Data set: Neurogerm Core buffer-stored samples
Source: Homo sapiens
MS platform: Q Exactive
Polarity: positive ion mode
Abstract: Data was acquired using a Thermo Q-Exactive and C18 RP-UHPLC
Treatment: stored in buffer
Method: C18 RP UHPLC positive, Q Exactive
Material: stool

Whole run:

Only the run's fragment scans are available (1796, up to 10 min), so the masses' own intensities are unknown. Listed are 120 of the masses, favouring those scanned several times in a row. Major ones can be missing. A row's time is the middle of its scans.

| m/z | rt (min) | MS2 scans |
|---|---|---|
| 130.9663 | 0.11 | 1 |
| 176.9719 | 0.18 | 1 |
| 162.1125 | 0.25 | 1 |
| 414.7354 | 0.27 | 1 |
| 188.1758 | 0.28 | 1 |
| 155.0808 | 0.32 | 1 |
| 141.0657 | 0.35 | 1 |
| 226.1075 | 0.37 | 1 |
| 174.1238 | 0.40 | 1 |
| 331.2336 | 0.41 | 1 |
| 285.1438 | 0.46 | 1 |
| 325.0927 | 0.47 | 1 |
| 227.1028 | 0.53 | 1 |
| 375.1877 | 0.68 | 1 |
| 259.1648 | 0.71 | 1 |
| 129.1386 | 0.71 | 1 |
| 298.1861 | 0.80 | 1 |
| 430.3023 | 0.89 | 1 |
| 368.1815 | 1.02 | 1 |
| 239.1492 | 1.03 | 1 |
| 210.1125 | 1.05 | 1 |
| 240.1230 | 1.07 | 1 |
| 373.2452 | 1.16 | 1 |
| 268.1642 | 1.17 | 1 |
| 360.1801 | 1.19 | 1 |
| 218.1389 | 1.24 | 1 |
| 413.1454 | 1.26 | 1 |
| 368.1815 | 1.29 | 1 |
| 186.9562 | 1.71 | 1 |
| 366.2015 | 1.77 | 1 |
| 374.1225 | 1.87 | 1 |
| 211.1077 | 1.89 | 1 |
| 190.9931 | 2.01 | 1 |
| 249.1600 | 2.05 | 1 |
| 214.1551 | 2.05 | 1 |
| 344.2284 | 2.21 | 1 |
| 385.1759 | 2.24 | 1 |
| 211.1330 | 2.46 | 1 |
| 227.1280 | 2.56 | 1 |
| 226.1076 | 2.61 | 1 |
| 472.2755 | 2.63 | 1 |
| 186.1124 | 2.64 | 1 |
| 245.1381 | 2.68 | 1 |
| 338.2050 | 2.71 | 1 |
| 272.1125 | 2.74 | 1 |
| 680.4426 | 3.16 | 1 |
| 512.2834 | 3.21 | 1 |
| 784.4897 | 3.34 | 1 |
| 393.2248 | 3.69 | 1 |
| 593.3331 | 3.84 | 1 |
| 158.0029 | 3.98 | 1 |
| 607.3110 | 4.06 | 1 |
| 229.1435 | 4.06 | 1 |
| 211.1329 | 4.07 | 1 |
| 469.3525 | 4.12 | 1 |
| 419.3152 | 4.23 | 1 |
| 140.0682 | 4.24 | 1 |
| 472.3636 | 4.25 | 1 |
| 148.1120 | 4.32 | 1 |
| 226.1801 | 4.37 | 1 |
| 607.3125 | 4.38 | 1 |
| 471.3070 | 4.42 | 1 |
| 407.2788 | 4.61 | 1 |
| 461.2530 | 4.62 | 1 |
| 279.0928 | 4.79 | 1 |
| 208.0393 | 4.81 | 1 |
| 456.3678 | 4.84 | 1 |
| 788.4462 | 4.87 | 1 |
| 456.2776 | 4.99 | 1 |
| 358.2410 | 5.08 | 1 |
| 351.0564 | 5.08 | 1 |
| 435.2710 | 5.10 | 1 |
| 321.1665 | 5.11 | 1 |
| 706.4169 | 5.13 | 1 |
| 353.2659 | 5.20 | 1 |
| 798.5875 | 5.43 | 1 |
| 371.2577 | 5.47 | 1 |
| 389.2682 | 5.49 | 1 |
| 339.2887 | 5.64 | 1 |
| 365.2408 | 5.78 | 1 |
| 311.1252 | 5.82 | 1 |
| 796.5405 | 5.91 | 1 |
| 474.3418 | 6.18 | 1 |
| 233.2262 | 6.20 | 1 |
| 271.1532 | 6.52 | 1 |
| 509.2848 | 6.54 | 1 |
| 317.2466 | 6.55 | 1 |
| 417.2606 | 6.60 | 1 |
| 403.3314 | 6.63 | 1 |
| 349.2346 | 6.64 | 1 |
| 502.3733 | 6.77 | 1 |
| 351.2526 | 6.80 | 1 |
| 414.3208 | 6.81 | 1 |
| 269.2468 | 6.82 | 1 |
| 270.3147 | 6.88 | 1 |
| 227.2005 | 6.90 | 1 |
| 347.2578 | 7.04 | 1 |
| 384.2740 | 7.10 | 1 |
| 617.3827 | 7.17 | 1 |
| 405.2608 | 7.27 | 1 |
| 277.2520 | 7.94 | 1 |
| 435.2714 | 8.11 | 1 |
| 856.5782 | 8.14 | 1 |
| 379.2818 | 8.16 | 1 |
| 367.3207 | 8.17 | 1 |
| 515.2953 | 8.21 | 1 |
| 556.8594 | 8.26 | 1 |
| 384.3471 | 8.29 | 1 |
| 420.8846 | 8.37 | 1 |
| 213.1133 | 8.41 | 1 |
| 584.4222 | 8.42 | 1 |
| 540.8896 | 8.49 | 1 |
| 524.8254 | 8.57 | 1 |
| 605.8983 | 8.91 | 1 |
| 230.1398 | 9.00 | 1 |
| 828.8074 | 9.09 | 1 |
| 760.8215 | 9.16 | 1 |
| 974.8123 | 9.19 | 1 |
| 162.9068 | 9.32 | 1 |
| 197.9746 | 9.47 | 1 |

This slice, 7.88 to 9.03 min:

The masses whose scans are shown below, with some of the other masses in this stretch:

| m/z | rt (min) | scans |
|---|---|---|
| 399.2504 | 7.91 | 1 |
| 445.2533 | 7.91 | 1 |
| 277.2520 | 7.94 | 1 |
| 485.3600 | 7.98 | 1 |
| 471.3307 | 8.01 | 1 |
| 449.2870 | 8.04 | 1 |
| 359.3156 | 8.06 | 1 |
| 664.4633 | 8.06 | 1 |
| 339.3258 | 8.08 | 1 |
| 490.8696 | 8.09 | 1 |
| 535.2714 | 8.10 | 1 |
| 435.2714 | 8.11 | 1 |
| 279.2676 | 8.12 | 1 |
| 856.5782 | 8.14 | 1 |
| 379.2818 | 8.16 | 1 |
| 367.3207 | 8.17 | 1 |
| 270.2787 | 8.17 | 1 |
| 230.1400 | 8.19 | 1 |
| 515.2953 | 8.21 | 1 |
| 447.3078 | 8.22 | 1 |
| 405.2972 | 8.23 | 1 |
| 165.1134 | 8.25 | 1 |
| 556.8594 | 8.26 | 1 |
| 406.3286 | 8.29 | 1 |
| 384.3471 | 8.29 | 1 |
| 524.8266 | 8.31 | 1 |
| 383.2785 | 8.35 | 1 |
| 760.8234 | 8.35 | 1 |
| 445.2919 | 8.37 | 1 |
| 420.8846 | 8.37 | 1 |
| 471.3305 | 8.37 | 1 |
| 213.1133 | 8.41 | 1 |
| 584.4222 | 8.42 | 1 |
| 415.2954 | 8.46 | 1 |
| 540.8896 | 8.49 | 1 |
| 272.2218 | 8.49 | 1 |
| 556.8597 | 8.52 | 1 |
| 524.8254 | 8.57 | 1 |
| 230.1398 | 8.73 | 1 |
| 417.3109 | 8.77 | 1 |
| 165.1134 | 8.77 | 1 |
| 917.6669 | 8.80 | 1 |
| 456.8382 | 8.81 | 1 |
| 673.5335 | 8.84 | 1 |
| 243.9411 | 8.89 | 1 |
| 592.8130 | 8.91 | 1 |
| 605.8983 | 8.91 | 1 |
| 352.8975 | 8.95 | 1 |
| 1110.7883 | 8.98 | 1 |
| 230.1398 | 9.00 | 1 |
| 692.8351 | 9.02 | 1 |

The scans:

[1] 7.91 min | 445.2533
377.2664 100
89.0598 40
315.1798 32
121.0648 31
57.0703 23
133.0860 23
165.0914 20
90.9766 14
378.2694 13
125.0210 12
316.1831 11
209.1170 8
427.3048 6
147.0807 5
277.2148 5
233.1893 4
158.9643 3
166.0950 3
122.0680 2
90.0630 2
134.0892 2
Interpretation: By mass alone: 133.0860 C6H13O3+, 89.0598 C4H9O2+, 57.0703 C4H9+. Often a marker: 133.0860 (polyethylene glycol unit), 89.0598 (polyethylene glycol unit); isomers are possible. Ranked ion formulas (unconfirmed): C21H37N2O8+ 0.19. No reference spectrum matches.

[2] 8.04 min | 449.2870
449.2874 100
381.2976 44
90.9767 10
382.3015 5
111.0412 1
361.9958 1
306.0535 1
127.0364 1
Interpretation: [M+Na]+ of C24H42O6; best candidate, uncertain: CC(C)(C)CC(C)(C)c1ccc(OCCOCCOCCOCCOCCO)cc1. Another ion of the same compound would help confirm this. Confidence 0.66.

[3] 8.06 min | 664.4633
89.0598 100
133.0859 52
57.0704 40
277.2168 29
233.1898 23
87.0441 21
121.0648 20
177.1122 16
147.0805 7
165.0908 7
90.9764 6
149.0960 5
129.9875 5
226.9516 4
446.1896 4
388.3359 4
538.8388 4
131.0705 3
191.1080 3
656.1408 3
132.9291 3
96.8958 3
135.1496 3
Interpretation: Likely formula C34H62O11 ([M+NH4]+, ion C34H66NO11+). Confidence 0.97.
Peak formulas, by exact mass:
- 277.2168 C18H29O2+
- 233.1898 C16H25O+
- 177.1122 C8H17O4+
- 165.0908 C10H13O2+
- 149.0960 C10H13O+
- 147.0805 C10H11O+
- 133.0859 C6H13O3+
- 121.0648 C8H9O+
- 89.0598 C4H9O2+
- 87.0441 C4H7O2+
- 57.0704 C4H9+
Structure candidates for C34H62O11 [M+NH4]+, most likely first:
- Oxtoxynol-10, CC(C)(C)CC(C)(C)c1ccc(OCCOCCOCCOCCOCCOCCOCCOCCOCCOCCO)cc1 0.48
- CCCCCCCCc1ccc(OCCOCCOCCOCCOCCOCCOCCOCCOCCOCCO)cc1 0.10
- something else 0.42

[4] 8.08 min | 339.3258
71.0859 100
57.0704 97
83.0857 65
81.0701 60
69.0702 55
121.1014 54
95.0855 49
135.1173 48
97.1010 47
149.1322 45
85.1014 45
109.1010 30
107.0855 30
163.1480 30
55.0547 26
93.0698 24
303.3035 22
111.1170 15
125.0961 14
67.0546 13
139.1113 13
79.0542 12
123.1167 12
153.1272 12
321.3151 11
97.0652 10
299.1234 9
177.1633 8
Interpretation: Likely formula C22H44O3 ([M+H-H2O]+, ion C22H43O2+). Confidence 0.83.
Peak formulas, by exact mass:
- 321.3151 C22H41O+ loss of H2O
- 303.3035 C22H39+ loss of 2 H2O
- 177.1633 C13H21+
- 163.1480 C12H19+
- 153.1272 C10H17O+
- 149.1322 C11H17+
- 139.1113 C9H15O+
- 135.1173 C10H15+
- 125.0961 C8H13O+
- 123.1167 C9H15+
- 121.1014 C9H13+
- 111.1170 C8H15+
- 109.1010 C8H13+
- 107.0855 C8H11+
- 97.1010 C7H13+
- 97.0652 C6H9O+
- 95.0855 C7H11+
- 93.0698 C7H9+
- 85.1014 C6H13+
- 83.0857 C6H11+
- 81.0701 C6H9+
- 79.0542 C6H7+
- 71.0859 C5H11+
- 69.0702 C5H9+
- 67.0546 C5H7+
- 57.0704 C4H9+
- 55.0547 C4H7+

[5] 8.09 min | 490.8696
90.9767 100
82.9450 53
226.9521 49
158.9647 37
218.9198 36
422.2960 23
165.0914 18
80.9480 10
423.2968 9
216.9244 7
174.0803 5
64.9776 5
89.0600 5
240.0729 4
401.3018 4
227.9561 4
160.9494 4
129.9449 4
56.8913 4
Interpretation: Reads as inorganic or metal-containing ion. Confidence 0.80.

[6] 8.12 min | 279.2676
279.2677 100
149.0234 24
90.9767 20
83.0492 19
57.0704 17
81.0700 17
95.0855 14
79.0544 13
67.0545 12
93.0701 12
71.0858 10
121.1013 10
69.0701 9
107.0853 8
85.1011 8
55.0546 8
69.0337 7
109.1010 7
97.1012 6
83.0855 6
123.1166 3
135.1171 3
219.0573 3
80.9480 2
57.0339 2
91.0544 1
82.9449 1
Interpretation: The ion is C19H35O+. Confidence 0.99.
Peak formulas, by exact mass:
- 279.2677 C19H35O+ precursor
- 135.1171 C10H15+
- 123.1166 C9H15+
- 121.1013 C9H13+
- 109.1010 C8H13+
- 107.0853 C8H11+
- 97.1012 C7H13+
- 95.0855 C7H11+
- 93.0701 C7H9+
- 91.0544 C7H7+
- 85.1011 C6H13+
- 83.0855 C6H11+
- 83.0492 C5H7O+
- 81.0700 C6H9+
- 79.0544 C6H7+
- 71.0858 C5H11+
- 69.0701 C5H9+
- 69.0337 C4H5O+
- 67.0545 C5H7+
- 57.0704 C4H9+
- 57.0339 C3H5O+
- 55.0546 C4H7+
Structure candidates for C19H34O [M+H]+, most likely first:
- nonadec-1-yn-4-one, C#CCC(=O)CCCCCCCCCCCCCCC 0.07
- C#CC(O)C=CCCCCCCCCCCCCCC (in silico) 0.05
- something else 0.88

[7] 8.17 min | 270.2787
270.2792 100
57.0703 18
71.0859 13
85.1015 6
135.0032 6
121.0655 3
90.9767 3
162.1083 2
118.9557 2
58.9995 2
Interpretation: The ion is C17H36NO+. Confidence 1.00.
Peak formulas, by exact mass:
- 270.2792 C17H36NO+ precursor
- 85.1015 C6H13+
- 71.0859 C5H11+
- 57.0703 C4H9+

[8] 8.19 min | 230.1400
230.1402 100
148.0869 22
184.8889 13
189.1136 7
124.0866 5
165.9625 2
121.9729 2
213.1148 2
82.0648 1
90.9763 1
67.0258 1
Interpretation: The ion is C12H16N5+. Confidence 0.94.
Peak formulas, by exact mass:
- 230.1402 C12H16N5+ precursor
- 189.1136 C10H13N4+ loss of C2H3N
- 148.0869 C8H10N3+ loss of C4H6N2
- 124.0866 C6H10N3+
- 82.0648 C5H8N+

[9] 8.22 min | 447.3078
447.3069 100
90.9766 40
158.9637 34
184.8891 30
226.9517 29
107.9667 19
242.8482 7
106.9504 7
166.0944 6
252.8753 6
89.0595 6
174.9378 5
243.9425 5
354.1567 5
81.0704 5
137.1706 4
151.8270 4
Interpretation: By mass alone: 89.0595 C4H9O2+, 81.0704 C6H9+. No formula scored well. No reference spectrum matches.

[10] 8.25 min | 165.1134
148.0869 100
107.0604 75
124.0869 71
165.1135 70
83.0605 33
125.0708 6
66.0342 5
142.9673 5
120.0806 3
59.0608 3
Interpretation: The ion is C8H13N4+. Confidence 1.00.
Peak formulas, by exact mass:
- 165.1135 C8H13N4+ precursor
- 148.0869 C8H10N3+ loss of NH3
- 124.0869 C6H10N3+ loss of C2H3N
- 107.0604 C6H7N2+ loss of C2H6N2
- 83.0605 C4H7N2+ loss of C4H6N2
- 66.0342 C4H4N+ loss of C4H9N3

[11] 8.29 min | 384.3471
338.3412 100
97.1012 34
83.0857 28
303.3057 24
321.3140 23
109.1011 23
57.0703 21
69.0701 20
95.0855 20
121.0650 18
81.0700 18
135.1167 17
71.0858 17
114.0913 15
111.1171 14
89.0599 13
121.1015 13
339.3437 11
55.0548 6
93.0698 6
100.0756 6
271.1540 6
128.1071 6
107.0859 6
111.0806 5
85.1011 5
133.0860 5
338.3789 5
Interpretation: Likely formula C23H45NO3 ([M+H]+, ion C23H46NO3+). Confidence 0.96.
Peak formulas, by exact mass:
- 338.3412 C22H44NO+ loss of CH2O2
- 321.3140 C22H41O+ loss of CH5NO2
- 303.3057 C22H39+
- 135.1167 C10H15+
- 128.1071 C7H14NO+
- 121.1015 C9H13+
- 121.0650 C8H9O+
- 114.0913 C6H12NO+
- 111.1171 C8H15+
- 111.0806 C7H11O+
- 109.1011 C8H13+
- 107.0859 C8H11+
- 100.0756 C5H10NO+
- 97.1012 C7H13+
- 95.0855 C7H11+
- 93.0698 C7H9+
- 85.1011 C6H13+
- 83.0857 C6H11+
- 81.0700 C6H9+
- 71.0858 C5H11+
- 69.0701 C5H9+
- 57.0703 C4H9+
- 55.0548 C4H7+

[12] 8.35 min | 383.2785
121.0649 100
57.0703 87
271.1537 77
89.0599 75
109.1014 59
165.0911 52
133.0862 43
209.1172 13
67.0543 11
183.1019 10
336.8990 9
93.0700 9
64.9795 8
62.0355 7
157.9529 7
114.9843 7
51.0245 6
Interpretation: [M+H]+ of C22H38O5, probably Triton X-45(n=4), CC(C)(C)CC(C)(C)c1ccc(OCCOCCOCCOCCO)cc1. Confidence 0.75. Class: Benzene and substituted derivatives.
Peak formulas, by exact mass:
- 271.1537 C14H23O5+
- 209.1172 C12H17O3+
- 183.1019 C10H15O3+
- 165.0911 C10H13O2+
- 121.0649 C8H9O+
- 109.1014 C8H13+
- 93.0700 C7H9+
- 67.0543 C5H7+
- 57.0703 C4H9+
Structure candidates for C22H38O5 [M+H]+, most likely first:
- Triton X-45(n=4), CC(C)(C)CC(C)(C)c1ccc(OCCOCCOCCOCCO)cc1 0.75
- something else 0.25

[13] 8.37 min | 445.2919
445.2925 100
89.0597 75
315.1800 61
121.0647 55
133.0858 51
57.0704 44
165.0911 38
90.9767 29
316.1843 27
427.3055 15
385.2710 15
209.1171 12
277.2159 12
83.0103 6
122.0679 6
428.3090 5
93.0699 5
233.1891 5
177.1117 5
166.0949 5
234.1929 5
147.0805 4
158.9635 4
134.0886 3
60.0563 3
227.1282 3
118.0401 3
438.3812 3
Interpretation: Losses from the precursor: C2H4O2 to 385.2710. By mass alone: 93.0699 C7H9+, 89.0597 C4H9O2+, 57.0704 C4H9+. Often a marker: 89.0597 (polyethylene glycol unit); isomers are possible. No formula scored well. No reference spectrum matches.

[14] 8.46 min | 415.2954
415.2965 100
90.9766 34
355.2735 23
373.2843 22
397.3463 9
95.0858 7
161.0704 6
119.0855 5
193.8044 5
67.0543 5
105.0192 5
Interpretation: Losses from the precursor: C2H2O to 373.2843, C2H4O2 to 355.2735. By mass alone: 119.0855 C9H11+, 95.0858 C7H11+, 67.0543 C5H7+. No formula scored well. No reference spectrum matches.

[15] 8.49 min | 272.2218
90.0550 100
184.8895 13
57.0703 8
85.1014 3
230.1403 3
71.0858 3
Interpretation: Likely formula C15H29NO3 ([M+H]+, ion C15H30NO3+). Confidence 0.98. Class: Carboxylic acids and derivatives.
Peak formulas, by exact mass:
- 90.0550 C3H8NO2+
- 57.0703 C4H9+
Structure candidates for C15H29NO3 [M+H]+, most likely first:
- 2-(dodecanoylamino)propanoic acid, CCCCCCCCCCCC(=O)NC(C)C(=O)O 0.07
- N-Dodecanoyl-N-methylglycine, CCCCCCCCCCCC(=O)N(C)CC(=O)O 0.06
- something else 0.87

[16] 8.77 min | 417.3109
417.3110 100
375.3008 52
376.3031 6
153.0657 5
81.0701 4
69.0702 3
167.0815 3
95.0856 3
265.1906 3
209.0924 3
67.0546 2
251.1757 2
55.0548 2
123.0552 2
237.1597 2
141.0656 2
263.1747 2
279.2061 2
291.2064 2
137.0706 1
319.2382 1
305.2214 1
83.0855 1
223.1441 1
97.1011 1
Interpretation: Tentative composition C25H41N2O3+. Confidence 0.81.
Peak formulas, by exact mass:
- 417.3110 C25H41N2O3+ precursor
- 375.3008 C23H39N2O2+ loss of C2H2O
- 265.1906 C15H25N2O2+
- 251.1757 C14H23N2O2+
- 209.0924 C10H13N2O3+
- 167.0815 C8H11N2O2+
- 153.0657 C7H9N2O2+
- 95.0856 C7H11+
- 81.0701 C6H9+
- 69.0702 C5H9+
- 67.0546 C5H7+
- 55.0548 C4H7+

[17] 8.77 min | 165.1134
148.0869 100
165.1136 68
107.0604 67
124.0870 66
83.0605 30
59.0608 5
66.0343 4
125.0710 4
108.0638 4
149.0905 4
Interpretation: The ion is C8H13N4+. Confidence 1.00.
Peak formulas, by exact mass:
- 165.1136 C8H13N4+ precursor
- 148.0869 C8H10N3+ loss of NH3
- 124.0870 C6H10N3+ loss of C2H3N
- 107.0604 C6H7N2+ loss of C2H6N2
- 83.0605 C4H7N2+ loss of C4H6N2
- 66.0343 C4H4N+ loss of C4H9N3
- 59.0608 C2H7N2+

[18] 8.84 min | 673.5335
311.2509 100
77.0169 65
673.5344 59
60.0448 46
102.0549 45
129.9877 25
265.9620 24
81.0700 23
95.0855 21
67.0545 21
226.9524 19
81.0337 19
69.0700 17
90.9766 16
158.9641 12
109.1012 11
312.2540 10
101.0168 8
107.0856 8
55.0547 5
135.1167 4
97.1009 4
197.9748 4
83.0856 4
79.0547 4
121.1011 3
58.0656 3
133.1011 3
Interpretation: By mass alone: 109.1012 C8H13+, 107.0856 C8H11+, 102.0549 C4H8NO2+, 95.0855 C7H11+, 81.0700 C6H9+, 81.0337 C5H5O+, 69.0700 C5H9+, 67.0545 C5H7+, 60.0448 C2H6NO+. No formula scored well. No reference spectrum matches.

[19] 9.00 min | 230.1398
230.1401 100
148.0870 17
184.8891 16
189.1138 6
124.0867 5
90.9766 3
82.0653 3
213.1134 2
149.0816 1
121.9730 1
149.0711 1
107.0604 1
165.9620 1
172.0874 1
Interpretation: The ion is C12H16N5+. Confidence 0.94.
Peak formulas, by exact mass:
- 230.1401 C12H16N5+ precursor
- 213.1134 C12H13N4+ loss of NH3
- 189.1138 C10H13N4+ loss of C2H3N
- 149.0816 C7H9N4+ loss of C5H7N
- 148.0870 C8H10N3+ loss of C4H6N2
- 124.0867 C6H10N3+
- 82.0653 C5H8N+

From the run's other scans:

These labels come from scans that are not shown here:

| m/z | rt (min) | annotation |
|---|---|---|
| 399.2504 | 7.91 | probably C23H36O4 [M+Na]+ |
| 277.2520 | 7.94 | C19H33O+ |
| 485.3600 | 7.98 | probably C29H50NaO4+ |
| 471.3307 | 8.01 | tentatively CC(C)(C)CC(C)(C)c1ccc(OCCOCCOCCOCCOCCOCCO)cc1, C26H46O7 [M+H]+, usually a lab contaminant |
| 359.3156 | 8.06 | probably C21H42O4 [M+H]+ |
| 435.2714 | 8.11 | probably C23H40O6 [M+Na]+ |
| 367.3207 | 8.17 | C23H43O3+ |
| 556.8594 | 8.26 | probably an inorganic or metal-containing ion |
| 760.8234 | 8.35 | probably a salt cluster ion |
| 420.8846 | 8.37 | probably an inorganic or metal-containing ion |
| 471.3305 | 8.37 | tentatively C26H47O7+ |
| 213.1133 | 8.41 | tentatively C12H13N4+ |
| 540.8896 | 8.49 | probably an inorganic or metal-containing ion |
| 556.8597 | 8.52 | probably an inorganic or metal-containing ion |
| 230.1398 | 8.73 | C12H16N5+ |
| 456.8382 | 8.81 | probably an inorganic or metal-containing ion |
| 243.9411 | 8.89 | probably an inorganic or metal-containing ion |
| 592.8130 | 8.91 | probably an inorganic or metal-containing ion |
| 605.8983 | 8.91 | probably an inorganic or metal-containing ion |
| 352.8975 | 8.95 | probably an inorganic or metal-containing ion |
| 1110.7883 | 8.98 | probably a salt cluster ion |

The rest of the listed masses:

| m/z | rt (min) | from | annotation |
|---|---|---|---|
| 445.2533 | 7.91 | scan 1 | not assigned |
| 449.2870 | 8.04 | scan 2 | tentatively CC(C)(C)CC(C)(C)c1ccc(OCCOCCOCCOCCOCCO)cc1, C24H42O6 [M+Na]+, usually a lab contaminant |
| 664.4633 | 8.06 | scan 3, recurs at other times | probably C34H62O11 [M+NH4]+ (perhaps background, or a peak's tail) |
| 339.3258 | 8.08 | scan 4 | probably C22H44O3 [M+H-H2O]+ |
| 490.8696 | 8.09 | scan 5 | probably an inorganic or metal-containing ion |
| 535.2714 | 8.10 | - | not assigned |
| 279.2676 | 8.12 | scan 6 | C19H35O+ |
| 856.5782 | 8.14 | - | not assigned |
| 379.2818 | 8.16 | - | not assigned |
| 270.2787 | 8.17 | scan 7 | C17H36NO+ |
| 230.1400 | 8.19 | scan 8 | C12H16N5+ |
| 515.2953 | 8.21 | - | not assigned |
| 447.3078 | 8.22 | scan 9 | not assigned |
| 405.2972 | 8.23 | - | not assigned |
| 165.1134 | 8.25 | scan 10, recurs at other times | C8H13N4+ (perhaps background, or a peak's tail) |
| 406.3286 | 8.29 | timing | probably [M+Na]+ of the molecule that gives 384.3471 (C23H45NO3) |
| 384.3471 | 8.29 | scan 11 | probably C23H45NO3 [M+H]+ |
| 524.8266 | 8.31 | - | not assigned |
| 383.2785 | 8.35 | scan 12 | likely Triton X-45(n=4), C22H38O5 [M+H]+, usually a lab contaminant |
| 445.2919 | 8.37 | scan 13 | not assigned |
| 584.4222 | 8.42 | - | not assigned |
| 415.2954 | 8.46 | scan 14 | not assigned |
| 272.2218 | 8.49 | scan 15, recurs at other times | probably C15H29NO3 [M+H]+ (perhaps background, or a peak's tail) |
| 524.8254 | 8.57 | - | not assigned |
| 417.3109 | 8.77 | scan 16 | tentatively C25H41N2O3+ |
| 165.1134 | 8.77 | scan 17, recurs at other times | C8H13N4+ (perhaps background, or a peak's tail) |
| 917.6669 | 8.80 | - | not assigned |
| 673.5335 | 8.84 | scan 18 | not assigned |
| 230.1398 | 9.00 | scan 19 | C12H16N5+ |
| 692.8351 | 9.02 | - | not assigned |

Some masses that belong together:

- At 8.29 min, 2 masses probably come from one molecule, C23H45NO3: 384.3471 [M+H]+ and 406.3286 [M+Na]+.